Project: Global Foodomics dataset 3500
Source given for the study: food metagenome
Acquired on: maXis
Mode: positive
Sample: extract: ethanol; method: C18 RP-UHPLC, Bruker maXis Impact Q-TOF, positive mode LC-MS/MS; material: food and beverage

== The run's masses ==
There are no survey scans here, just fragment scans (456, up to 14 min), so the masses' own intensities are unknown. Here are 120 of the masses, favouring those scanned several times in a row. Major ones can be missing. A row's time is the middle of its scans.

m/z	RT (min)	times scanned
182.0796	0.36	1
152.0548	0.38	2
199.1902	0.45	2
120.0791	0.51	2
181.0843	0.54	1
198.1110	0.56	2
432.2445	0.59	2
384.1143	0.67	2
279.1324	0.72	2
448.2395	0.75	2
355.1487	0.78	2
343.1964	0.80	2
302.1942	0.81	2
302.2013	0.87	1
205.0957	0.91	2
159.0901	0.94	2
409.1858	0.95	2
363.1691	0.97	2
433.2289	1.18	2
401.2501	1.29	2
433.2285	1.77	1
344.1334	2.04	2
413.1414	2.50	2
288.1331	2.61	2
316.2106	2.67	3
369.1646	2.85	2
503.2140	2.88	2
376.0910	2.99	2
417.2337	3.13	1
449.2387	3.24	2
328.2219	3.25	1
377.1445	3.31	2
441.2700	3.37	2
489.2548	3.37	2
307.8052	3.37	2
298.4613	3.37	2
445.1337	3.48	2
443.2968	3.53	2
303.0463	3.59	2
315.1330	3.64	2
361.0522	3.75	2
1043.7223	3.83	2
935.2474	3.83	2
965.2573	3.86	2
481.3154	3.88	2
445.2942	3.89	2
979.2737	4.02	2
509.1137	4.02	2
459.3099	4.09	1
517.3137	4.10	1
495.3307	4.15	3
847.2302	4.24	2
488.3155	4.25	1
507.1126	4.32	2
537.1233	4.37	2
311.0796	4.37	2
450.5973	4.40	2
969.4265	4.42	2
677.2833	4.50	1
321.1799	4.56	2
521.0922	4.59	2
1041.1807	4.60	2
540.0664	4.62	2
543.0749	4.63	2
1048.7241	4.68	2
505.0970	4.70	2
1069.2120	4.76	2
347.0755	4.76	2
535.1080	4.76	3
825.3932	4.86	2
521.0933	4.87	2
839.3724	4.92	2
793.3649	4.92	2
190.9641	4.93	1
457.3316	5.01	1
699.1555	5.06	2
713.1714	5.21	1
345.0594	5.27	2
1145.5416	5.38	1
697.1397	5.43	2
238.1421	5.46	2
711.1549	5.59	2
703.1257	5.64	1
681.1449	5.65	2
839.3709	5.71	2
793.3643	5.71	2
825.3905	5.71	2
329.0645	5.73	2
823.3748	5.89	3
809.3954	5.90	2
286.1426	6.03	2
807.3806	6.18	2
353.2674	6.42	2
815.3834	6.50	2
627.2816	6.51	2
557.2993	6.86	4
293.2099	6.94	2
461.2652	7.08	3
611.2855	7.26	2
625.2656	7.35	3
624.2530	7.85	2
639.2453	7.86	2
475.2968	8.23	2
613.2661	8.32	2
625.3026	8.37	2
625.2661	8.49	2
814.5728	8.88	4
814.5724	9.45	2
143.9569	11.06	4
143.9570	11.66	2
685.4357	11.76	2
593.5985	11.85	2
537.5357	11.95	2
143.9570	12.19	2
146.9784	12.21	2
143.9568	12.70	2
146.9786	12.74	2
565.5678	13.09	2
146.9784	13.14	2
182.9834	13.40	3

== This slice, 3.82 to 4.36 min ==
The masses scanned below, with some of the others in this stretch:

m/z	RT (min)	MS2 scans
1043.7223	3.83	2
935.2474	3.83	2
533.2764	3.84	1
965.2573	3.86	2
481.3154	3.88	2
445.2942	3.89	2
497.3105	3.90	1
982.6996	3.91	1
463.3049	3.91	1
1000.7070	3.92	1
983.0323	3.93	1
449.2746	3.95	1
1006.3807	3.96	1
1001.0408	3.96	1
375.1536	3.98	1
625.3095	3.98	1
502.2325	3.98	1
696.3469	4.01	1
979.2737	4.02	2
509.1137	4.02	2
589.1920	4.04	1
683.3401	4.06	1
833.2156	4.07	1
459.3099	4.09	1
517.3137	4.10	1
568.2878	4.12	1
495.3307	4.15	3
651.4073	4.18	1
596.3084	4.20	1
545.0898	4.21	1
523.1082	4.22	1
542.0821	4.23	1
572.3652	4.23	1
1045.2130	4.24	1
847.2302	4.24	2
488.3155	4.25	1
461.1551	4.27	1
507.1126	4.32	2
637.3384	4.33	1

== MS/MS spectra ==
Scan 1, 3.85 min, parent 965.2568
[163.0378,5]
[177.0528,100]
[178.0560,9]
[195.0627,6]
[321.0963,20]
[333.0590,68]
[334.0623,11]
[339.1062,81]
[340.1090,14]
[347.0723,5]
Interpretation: The ion is C43H49O25+. Confidence 0.98. Class: Flavonoids.
Peaks:
347.0723: C17H15O8+
339.1062: C16H19O8+
195.0627: C10H11O4+
177.0528: C10H9O3+
163.0378: C9H7O3+

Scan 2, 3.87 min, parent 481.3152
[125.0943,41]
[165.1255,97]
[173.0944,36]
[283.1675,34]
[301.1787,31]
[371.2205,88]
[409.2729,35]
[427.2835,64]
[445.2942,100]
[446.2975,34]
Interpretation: Likely Ecdysterone, CC(C)(O)CCC(O)C(C)(O)C1CCC2(O)C3=CC(=O)C4CC(O)C(O)CC4(C)C3CCC12C (C27H44O7, [M+H]+). Confidence 0.75.
Structure candidates for C27H44O7 [M+H]+, most likely first:
0.75 Ecdysterone, CC(C)(O)CCC(O)C(C)(O)C1CCC2(O)C3=CC(=O)C4CC(O)C(O)CC4(C)C3CCC12C
0.03 CC(C)(O)CCC(O)C(C)(O)C1CCC(=O)C23CC(=O)C4CC(O)C(O)CC4(C)C2CCC13C
0.22 other
Peaks:
445.2942: C27H41O5+ (2 H2O lost)
427.2835: C27H39O4+ (3 H2O lost)
409.2729: C27H37O3+
173.0944: C12H13O+
165.1255: C11H17O+
125.0943: C8H13O+

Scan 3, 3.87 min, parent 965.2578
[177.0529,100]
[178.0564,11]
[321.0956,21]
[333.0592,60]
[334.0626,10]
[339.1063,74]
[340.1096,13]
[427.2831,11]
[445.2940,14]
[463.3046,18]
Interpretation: The ion is C43H49O25+. Confidence 0.98.
Peaks:
445.2940: C27H41O5+
339.1063: C16H19O8+
177.0529: C10H9O3+

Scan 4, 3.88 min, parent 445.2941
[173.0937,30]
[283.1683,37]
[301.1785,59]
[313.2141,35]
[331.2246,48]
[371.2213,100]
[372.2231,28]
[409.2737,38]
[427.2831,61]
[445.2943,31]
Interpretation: Elutes with scan 2, and together they fit one molecule, C27H44O7, as [M+H]+ there and [M+H-2H2O]+ here. The ion is then C27H41O5+.
Peaks:
445.2943: precursor
427.2831: C27H39O4+ (H2O lost)
409.2737: C27H37O3+ (2 H2O lost)
371.2213: C23H31O4+ (C4H10O lost)
331.2246: C21H31O3+ (C6H10O2 lost)
313.2141: C21H29O2+ (C6H12O3 lost)
301.1785: C19H25O3+ (C8H16O2 lost)
283.1683: C19H23O2+ (C8H18O3 lost)
173.0937: C12H13O+

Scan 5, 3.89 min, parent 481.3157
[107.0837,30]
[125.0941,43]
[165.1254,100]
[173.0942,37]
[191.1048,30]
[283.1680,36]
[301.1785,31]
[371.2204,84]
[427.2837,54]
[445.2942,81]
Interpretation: Likely Ecdysterone, CC(C)(O)CCC(O)C(C)(O)C1CCC2(O)C3=CC(=O)C4CC(O)C(O)CC4(C)C3CCC12C (C27H44O7, [M+H]+). Confidence 0.75.
Structure candidates for C27H44O7 [M+H]+, most likely first:
0.75 Ecdysterone, CC(C)(O)CCC(O)C(C)(O)C1CCC2(O)C3=CC(=O)C4CC(O)C(O)CC4(C)C3CCC12C
0.03 CC(C)(O)CCC(O)C(C)(O)C1CCC(=O)C23CC(=O)C4CC(O)C(O)CC4(C)C2CCC13C
0.22 other
Peaks:
445.2942: C27H41O5+ (2 H2O lost)
427.2837: C27H39O4+ (3 H2O lost)
191.1048: C12H15O2+
173.0942: C12H13O+
165.1254: C11H17O+
125.0941: C8H13O+
107.0837: C8H11+

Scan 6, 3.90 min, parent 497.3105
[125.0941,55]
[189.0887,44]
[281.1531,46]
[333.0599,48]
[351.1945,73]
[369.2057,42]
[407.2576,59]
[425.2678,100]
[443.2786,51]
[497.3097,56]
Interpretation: Likely formula C27H44O8 ([M+H]+, ion C27H45O8+). Confidence 0.83.
Structure candidates for C27H44O8 [M+H]+, most likely first:
0.10 Turkesterone, CC(C)(O)CCC(O)C(C)(O)C1CCC2(O)C3=CC(=O)C4CC(O)C(O)CC4(C)C3C(O)CC12C
0.06 CC(C)(O)CCC(O)C(C)(O)C1CCC2(O)C3=CC(=O)C4(O)CC(O)C(O)CC4(C)C3CCC12C
0.84 other
Peaks:
497.3097: precursor
443.2786: C27H39O5+ (3 H2O lost)
425.2678: C27H37O4+
351.1945: C16H31O8+ (C11H14 lost)
281.1531: C12H25O7+
189.0887: C12H13O2+
125.0941: C8H13O+

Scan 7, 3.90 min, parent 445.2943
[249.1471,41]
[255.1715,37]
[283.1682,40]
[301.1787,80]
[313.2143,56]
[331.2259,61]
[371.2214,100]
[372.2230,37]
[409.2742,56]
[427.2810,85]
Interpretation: Appears at about the same time as scan 2, and the two masses fit one molecule, C27H44O7, as [M+H]+ there and [M+H-2H2O]+ here. The ion is then C27H41O5+.
Peaks:
427.2810: C27H39O4+ (H2O lost)
371.2214: C23H31O4+ (C4H10O lost)
331.2259: C21H31O3+ (C6H10O2 lost)
313.2143: C21H29O2+ (C6H12O3 lost)
301.1787: C19H25O3+ (C8H16O2 lost)
283.1682: C19H23O2+ (C8H18O3 lost)
255.1715: C18H23O+ (C9H18O4 lost)
249.1471: C15H21O3+ (C12H20O2 lost)

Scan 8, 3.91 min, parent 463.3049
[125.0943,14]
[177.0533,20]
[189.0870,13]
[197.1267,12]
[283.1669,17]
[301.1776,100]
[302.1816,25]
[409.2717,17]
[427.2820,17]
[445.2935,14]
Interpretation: Elutes with scan 2, and the two masses fit one molecule, C27H44O7, as [M+H]+ there and [M+H-H2O]+ here. Likely Ecdysterone, CC(C)(O)CCC(O)C(C)(O)C1CCC2(O)C3=CC(=O)C4CC(O)C(O)CC4(C)C3CCC12C or a close isomer (C27H44O7, [M+H-H2O]+). Confidence 0.89.
Structure candidates, most likely first:
0.36 Ecdysterone, CC(C)(O)CCC(O)C(C)(O)C1CCC2(O)C3=CC(=O)C4CC(O)C(O)CC4(C)C3CCC12C as [M+H-H2O]+
0.14 CC(C)(O)CCC(O)C(C)(O)C1CCC2C3=CC(=O)C4CC(O)C(O)CC4(C)C3=CCC21C as [M+H]+
0.08 C=C(C)CCC(O)C(C)(O)C1CCC2(O)C3=CC(=O)C4CC(O)C(O)CC4(C)C3CCC12C as [M+H]+
0.07 CC(C)(O)CCC(O)C(C)(O)C1CCC2(O)C3=CC(=O)C4CC=C(O)CC4(C)C3CCC12C as [M+H]+
0.04 shidasterone, CC1(C)CCC(C(C)(O)C2CCC3(O)C4=CC(=O)C5CC(O)C(O)CC5(C)C4CCC23C)O1 as [M+H]+
0.31 other
Peaks:
445.2935: C27H41O5+ (H2O lost)
427.2820: C27H39O4+ (2 H2O lost)
409.2717: C27H37O3+ (3 H2O lost)
301.1776: C19H25O3+ (C8H18O3 lost)
189.0870: C12H13O2+
177.0533: C10H9O3+
125.0943: C8H13O+

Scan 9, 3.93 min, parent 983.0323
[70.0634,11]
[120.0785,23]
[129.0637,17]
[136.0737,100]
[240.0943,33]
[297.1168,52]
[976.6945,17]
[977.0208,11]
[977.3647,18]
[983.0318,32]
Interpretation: Low-mass fragments fit 70.0634 C4H8N+.

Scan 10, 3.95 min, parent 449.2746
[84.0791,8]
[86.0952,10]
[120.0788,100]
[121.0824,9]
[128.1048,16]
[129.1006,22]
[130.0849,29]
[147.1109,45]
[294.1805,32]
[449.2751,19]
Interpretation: Likely formula C23H36N4O5 ([M+H]+, ion C23H37N4O5+). Confidence 1.00.
Structure candidates for C23H36N4O5 [M+H]+, most likely first:
0.12 CCC(C)C(NC(C)=O)C(=O)NC(Cc1ccccc1)C(=O)NC(CCCCN)C(=O)O (in silico)
0.08 CC(=O)NC(CC(C)C)C(=O)NC(Cc1ccccc1)C(=O)NC(CCCCN)C(=O)O (in silico)
0.80 other
Peaks:
449.2751: precursor
147.1109: C6H15N2O2+
130.0849: C6H12NO2+
129.1006: C6H13N2O+
128.1048: C7H14NO+
120.0788: C8H10N+
86.0952: C5H12N+
84.0791: C5H10N+

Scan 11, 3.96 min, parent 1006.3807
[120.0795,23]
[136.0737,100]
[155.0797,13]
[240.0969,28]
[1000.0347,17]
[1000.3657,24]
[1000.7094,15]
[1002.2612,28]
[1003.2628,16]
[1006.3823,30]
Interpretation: No annotation.

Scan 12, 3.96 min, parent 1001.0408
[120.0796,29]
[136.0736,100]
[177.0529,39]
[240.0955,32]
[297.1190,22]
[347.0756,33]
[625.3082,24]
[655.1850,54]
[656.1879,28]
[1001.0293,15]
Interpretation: Unassigned.

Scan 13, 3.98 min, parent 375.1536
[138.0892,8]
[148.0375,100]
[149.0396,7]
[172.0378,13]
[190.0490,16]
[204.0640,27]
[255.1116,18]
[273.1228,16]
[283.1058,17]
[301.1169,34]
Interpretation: Tentative composition C19H23N2O6+. Confidence 0.56.
Structure candidates for C19H22N2O6 [M+H]+, most likely first:
0.31 CCOC(=O)c1c(Cc2[nH]c(C=O)c(C)c2OC(=O)CC)[nH]c(C=O)c1C
0.69 other
Peaks:
301.1169: C16H17N2O4+ (C3H6O2 lost)
283.1058: C16H15N2O3+ (C3H8O3 lost)
273.1228: C15H17N2O3+ (C4H6O3 lost)
255.1116: C15H15N2O2+ (C4H8O4 lost)
204.0640: C11H10NO3+ (C8H13NO3 lost)
190.0490: C10H8NO3+ (C9H15NO3 lost)
172.0378: C10H6NO2+
148.0375: C8H6NO2+
138.0892: C8H12NO+

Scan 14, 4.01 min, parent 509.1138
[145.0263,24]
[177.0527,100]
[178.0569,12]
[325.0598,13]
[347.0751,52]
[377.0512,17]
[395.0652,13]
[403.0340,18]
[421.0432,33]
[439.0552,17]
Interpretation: Ranked ion formulas (unconfirmed): C20H21N4O12+, score 0.24.

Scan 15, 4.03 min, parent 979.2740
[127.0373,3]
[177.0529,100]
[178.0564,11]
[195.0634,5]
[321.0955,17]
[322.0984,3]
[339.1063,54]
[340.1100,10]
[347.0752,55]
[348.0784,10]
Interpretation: Likely formula C44H50O25 ([M+H]+, ion C44H51O25+). Confidence 0.99. Class: Flavonoids.
Structure candidates for C44H50O25 [M+H]+, most likely first:
0.18 COc1cc(C=CC(=O)OC2C(OCC3OC(Oc4c(-c5ccc(O)c(OC)c5)oc5cc(O)c(OC)c(O)c5c4=O)C(OC4OCC(O)(CO)C4O)C(O)C3O)OC(CO)C(O)C2O)ccc1O
0.82 other
Peaks:
339.1063: C16H19O8+
195.0634: C10H11O4+
177.0529: C10H9O3+

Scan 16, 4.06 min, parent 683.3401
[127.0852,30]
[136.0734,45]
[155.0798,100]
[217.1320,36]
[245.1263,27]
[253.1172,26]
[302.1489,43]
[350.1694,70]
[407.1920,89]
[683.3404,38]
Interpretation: No annotation.

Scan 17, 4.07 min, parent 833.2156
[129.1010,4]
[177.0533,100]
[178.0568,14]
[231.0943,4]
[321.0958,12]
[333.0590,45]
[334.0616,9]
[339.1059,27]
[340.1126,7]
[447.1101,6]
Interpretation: Tentatively COc1cc(C=CC(=O)OC2C(OCC3OC(Oc4c(-c5ccc(O)c(O)c5)oc5cc(O)c(OC)c(O)c5c4=O)C(O)C(O)C3O)OC(CO)C(O)C2O)ccc1O or a related isomer (C38H40O21, [M+H]+). Confidence 0.53.
Structure candidates for C38H40O21 [M+H]+, most likely first:
0.15 COc1cc(C=CC(=O)OC2C(OCC3OC(Oc4c(-c5ccc(O)c(O)c5)oc5cc(O)c(OC)c(O)c5c4=O)C(O)C(O)C3O)OC(CO)C(O)C2O)ccc1O
0.04 COc1cc(C=CC(=O)OC2C(OC3C(Oc4c(-c5ccc(O)c(O)c5)oc5cc(O)c(OC)c(O)c5c4=O)OC(CO)C(O)C3O)OC(CO)C(O)C2O)ccc1O (in silico)
0.81 other
Peaks:
339.1059: C16H19O8+
177.0533: C10H9O3+

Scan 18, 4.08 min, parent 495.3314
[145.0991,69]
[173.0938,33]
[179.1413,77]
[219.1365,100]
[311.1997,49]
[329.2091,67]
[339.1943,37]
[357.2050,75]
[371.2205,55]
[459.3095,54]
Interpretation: Level 3: C28H46O7 | [M+H]+ | CC(CC(O)C(C)(O)C1CCC2(O)C3=C(CCC12C)C1(C)CC(O)C(O)CC1C(=O)C3)C(C)(C)O or isomer.
Peaks:
459.3095: C28H43O5+ (2 H2O lost)
311.1997: C14H31O7+ (C14H16 lost)
219.1365: C14H19O2+
179.1413: C12H19O+
173.0938: C12H13O+
145.0991: C11H13+

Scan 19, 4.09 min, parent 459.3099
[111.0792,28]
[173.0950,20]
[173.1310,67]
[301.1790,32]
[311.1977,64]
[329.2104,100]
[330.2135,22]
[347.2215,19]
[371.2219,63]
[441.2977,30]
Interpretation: Appears at about the same time as scan 18, and the two masses fit one molecule, C28H46O7, as [M+H]+ there and [M+H-2H2O]+ here. That would make the ion C28H43O5+.
Structure candidates for C28H44O6 [M+H-H2O]+, most likely first:
0.07 CC(C)C(C)C1OC1C(C)(O)C1CCC2(O)C3=CC(=O)C4CC(O)C(O)CC4(C)C3CCC12C
0.05 C=C(CC(O)C(C)(O)C1CCC2(O)C3=CC(=O)C4CC(O)C(O)CC4(C)C3CCC12C)C(C)C
0.88 other
Peaks:
441.2977: C28H41O4+ (H2O lost)
371.2219: C23H31O4+ (C5H12O lost)
347.2215: C21H31O4+ (C7H12O lost)
329.2104: C21H29O3+ (C7H14O2 lost)
311.1977: C21H27O2+ (C7H16O3 lost)
301.1790: C19H25O3+ (C9H18O2 lost)
173.1310: C13H17+
173.0950: C12H13O+
111.0792: C7H11O+

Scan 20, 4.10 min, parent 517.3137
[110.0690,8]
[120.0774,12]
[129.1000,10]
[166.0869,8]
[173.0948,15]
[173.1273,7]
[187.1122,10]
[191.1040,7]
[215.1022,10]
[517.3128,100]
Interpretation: Comes out with scan 18, and together they fit one molecule, C28H46O7, as [M+H]+ there and [M+Na]+ here. Tentatively CC(CC(O)C(C)(O)C1CCC2(O)C3=C(CCC12C)C1(C)CC(O)C(O)CC1C(=O)C3)C(C)(C)O (C28H46O7, [M+Na]+). Another ion of the same compound would help confirm this. Confidence 0.52.
Peaks:
517.3128: precursor
173.0948: C12H13O+

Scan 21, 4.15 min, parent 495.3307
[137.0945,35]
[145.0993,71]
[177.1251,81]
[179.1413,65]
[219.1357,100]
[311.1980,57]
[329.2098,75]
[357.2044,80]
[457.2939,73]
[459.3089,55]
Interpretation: The ion is C28H47O7+. Confidence 0.99.
Structure candidates for C28H46O7 [M+H]+, most likely first:
0.11 Makisteron-A, CC(CC(O)C(C)(O)C1CCC2(O)C3=CC(=O)C4CC(O)C(O)CC4(C)C3CCC12C)C(C)(C)O
0.07 CC(C)C(C)(O)CC(O)C(C)(O)C1CCC2(O)C3=C(CCC12C)C1(C)CC(O)C(O)CC1C(=O)C3
0.04 makisterone B, CC(CO)C(C)CC(O)C(C)(O)C1CCC2(O)C3=CC(=O)C4CC(O)C(O)CC4(C)C3CCC12C
0.04 CC(CO)CC(C)C(O)C(C)(O)C1CCC2(O)C3=CC(=O)C4CC(O)C(O)CC4(C)C3CCC12C
0.74 other
Peaks:
459.3089: C28H43O5+ (2 H2O lost)
219.1357: C14H19O2+
179.1413: C12H19O+
177.1251: C12H17O+
145.0993: C11H13+
137.0945: C9H13O+

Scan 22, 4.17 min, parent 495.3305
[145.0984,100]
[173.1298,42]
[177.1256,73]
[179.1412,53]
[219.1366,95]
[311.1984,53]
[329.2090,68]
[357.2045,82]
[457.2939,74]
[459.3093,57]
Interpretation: The ion is C28H47O7+. Confidence 0.99.
Structure candidates for C28H46O7 [M+H]+, most likely first:
0.11 Makisteron-A, CC(CC(O)C(C)(O)C1CCC2(O)C3=CC(=O)C4CC(O)C(O)CC4(C)C3CCC12C)C(C)(C)O
0.07 CC(C)C(C)(O)CC(O)C(C)(O)C1CCC2(O)C3=C(CCC12C)C1(C)CC(O)C(O)CC1C(=O)C3
0.04 makisterone B, CC(CO)C(C)CC(O)C(C)(O)C1CCC2(O)C3=CC(=O)C4CC(O)C(O)CC4(C)C3CCC12C
0.04 CC(CO)CC(C)C(O)C(C)(O)C1CCC2(O)C3=CC(=O)C4CC(O)C(O)CC4(C)C3CCC12C
0.74 other
Peaks:
459.3093: C28H43O5+ (2 H2O lost)
219.1366: C14H19O2+
179.1412: C12H19O+
177.1256: C12H17O+
173.1298: C13H17+
145.0984: C11H13+

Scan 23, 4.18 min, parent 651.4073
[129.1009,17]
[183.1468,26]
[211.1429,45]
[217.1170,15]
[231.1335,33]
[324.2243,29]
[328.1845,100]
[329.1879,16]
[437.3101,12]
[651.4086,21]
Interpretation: Tentative composition C32H55N6O8+. Another ion of the same compound would help confirm this. Confidence 0.50.
Peaks:
211.1429: C11H19N2O2+
183.1468: C10H19N2O+
129.1009: C6H13N2O+

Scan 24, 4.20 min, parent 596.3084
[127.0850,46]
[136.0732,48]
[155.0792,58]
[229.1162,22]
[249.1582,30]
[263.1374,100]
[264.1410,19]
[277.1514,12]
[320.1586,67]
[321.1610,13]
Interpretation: Ranked ion formulas (unconfirmed): C36H42N3O5+, score 0.17.

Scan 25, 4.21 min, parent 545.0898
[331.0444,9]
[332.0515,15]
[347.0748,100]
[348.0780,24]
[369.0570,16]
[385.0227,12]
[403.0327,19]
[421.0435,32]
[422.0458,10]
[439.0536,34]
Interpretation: Tentative composition C23H22NaO14+. Another ion of the same compound would help confirm this. Confidence 0.69.
Peaks:
439.0536: C20H16NaO10+ (C3H6O4 lost)
421.0435: C20H14NaO9+ (C3H8O5 lost)

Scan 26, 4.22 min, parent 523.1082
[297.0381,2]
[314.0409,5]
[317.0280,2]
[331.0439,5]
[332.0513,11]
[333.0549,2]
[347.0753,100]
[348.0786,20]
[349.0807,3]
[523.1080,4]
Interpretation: Tentative composition C23H23O14+. A better scan would help confirm this.

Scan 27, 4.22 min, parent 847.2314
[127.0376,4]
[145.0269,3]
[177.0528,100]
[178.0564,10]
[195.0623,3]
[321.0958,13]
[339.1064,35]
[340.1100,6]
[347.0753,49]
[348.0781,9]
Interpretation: The ion is C39H43O21+. Confidence 0.99. Class: Flavonoids.
Peaks:
339.1064: C16H19O8+
177.0528: C10H9O3+
127.0376: C6H7O3+

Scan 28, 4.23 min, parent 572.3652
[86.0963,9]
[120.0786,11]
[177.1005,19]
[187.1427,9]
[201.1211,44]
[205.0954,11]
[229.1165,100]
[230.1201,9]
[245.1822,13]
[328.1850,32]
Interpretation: Low-mass fragments fit 86.0963 C5H12N+.

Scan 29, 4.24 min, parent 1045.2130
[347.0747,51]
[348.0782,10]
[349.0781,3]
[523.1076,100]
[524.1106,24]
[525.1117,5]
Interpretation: Tentative composition C46H45O28+. Another ion of the same compound would help confirm this. Much of the strong signal is not assigned to this ion.

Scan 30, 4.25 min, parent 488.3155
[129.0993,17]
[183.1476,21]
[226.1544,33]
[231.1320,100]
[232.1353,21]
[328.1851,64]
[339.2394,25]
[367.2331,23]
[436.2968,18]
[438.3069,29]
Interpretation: Unassigned.

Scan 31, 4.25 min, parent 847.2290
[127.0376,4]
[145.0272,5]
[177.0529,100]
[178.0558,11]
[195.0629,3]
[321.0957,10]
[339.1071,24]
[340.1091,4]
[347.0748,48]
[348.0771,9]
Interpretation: The ion is C39H43O21+. Confidence 0.99.
Peaks:
339.1071: C16H19O8+
177.0529: C10H9O3+
145.0272: C9H5O2+

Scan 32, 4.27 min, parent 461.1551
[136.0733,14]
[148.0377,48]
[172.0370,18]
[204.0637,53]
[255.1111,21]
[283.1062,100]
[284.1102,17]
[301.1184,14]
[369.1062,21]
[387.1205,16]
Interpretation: Likely formula C22H24N2O9 ([M+H]+, ion C22H25N2O9+). Confidence 0.76.
Peaks:
369.1062: C19H17N2O6+ (C3H8O3 lost)
204.0637: C11H10NO3+
172.0370: C10H6NO2+
148.0377: C8H6NO2+
136.0733: C8H10NO+

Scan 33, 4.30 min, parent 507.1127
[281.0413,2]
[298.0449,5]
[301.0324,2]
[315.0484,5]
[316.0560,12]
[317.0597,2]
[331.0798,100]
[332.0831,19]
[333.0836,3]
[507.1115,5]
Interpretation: Likely formula C23H22O13 ([M+H]+, ion C23H23O13+). Confidence 0.94.
Structure candidates for C23H22O13 [M+H]+, most likely first:
0.13 7-GlcA tricin, COc1cc(-c2cc(=O)c3c(O)cc(OC4OC(C(=O)O)C(O)C(O)C4O)cc3o2)cc(OC)c1O
0.87 other
Peaks:
507.1115: precursor
331.0798: C17H15O7+ (C6H8O6 lost)
315.0484: C16H11O7+ (C7H12O6 lost)

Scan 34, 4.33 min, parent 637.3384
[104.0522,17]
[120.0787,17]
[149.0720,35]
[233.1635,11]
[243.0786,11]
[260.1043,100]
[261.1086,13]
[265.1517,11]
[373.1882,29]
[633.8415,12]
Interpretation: Likely formula C30H48N6O7S ([M+H]+, ion C30H49N6O7S+). Confidence 0.97.
Structure candidates for C30H48N6O7S [M+H]+, most likely first:
0.09 CSCCC(N)C(=O)NC(CCC(N)=O)C(=O)NC(CC(C)C)C(=O)NC(Cc1ccccc1)C(=O)NC(C(=O)O)C(C)C (in silico)
0.08 CCC(C)C(NC(=O)C(CCC(N)=O)NC(=O)C(N)CCSC)C(=O)NC(Cc1ccccc1)C(=O)NC(C(=O)O)C(C)C (in silico)
0.83 other
Peaks:
265.1517: C14H21N2O3+
149.0720: C5H13N2OS+
120.0787: C8H10N+
104.0522: C4H10NS+

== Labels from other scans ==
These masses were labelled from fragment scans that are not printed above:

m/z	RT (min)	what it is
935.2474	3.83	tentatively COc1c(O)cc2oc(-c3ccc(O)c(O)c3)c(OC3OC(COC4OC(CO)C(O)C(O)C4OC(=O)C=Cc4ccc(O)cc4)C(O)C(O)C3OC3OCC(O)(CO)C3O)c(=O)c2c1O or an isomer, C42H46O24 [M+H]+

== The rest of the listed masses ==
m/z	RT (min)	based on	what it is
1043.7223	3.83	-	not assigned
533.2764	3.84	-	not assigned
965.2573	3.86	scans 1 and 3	C43H49O25+
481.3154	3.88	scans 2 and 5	likely Ecdysterone, C27H44O7 [M+H]+
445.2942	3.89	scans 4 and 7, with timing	probably [M+H-2H2O]+ of the molecule that gives 481.3154 (likely Ecdysterone)
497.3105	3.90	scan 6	probably C27H44O8 [M+H]+
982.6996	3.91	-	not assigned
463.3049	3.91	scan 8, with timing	probably [M+H-H2O]+ of the molecule that gives 481.3154 (likely Ecdysterone)
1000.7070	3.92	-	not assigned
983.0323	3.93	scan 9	not assigned
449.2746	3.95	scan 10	probably C23H36N4O5 [M+H]+
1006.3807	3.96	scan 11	not assigned
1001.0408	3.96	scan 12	not assigned
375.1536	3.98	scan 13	tentatively C19H23N2O6+
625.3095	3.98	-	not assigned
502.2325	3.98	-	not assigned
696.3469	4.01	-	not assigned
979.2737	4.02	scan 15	probably C44H50O25 [M+H]+
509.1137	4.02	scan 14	not assigned
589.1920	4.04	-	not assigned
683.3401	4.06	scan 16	not assigned
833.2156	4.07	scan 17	tentatively COc1cc(C=CC(=O)OC2C(OCC3OC(Oc4c(-c5ccc(O)c(O)c5)oc5cc(O)c(OC)c(O)c5c4=O)C(O)C(O)C3O)OC(CO)C(O)C2O)ccc1O or an isomer, C38H40O21 [M+H]+
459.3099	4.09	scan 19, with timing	probably [M+H-2H2O]+ of the molecule that gives 495.3307 (C28H46O7)
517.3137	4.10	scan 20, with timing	probably [M+Na]+ of the molecule that gives 495.3307 (C28H46O7)
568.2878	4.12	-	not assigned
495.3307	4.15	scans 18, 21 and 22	tentatively CC(CC(O)C(C)(O)C1CCC2(O)C3=C(CCC12C)C1(C)CC(O)C(O)CC1C(=O)C3)C(C)(C)O or an isomer, C28H46O7 [M+H]+
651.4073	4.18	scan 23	tentatively C32H55N6O8+
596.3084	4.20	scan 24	not assigned
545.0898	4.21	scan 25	tentatively C23H22NaO14+
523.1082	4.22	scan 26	tentatively C23H23O14+
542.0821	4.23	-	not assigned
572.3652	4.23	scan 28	not assigned
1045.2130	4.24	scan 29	tentatively C46H45O28+ (the spectrum may be mixed)
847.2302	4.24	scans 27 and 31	C39H43O21+
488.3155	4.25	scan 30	not assigned
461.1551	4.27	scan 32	probably C22H24N2O9 [M+H]+
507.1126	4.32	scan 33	probably C23H22O13 [M+H]+
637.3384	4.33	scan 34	probably C30H48N6O7S [M+H]+

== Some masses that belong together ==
- At 3.88 min, 3 masses probably come from one molecule, likely Ecdysterone (C27H44O7): 481.3154 [M+H]+, 463.3049 [M+H-H2O]+ and 445.2942 [M+H-2H2O]+.
- At 4.15 min, 3 masses probably come from one molecule, tentatively CC(CC(O)C(C)(O)C1CCC2(O)C3=C(CCC12C)C1(C)CC(O)C(O)CC1C(=O)C3)C(C)(C)O or an isomer (C28H46O7): 495.3307 [M+H]+, 517.3137 [M+Na]+ and 459.3099 [M+H-2H2O]+.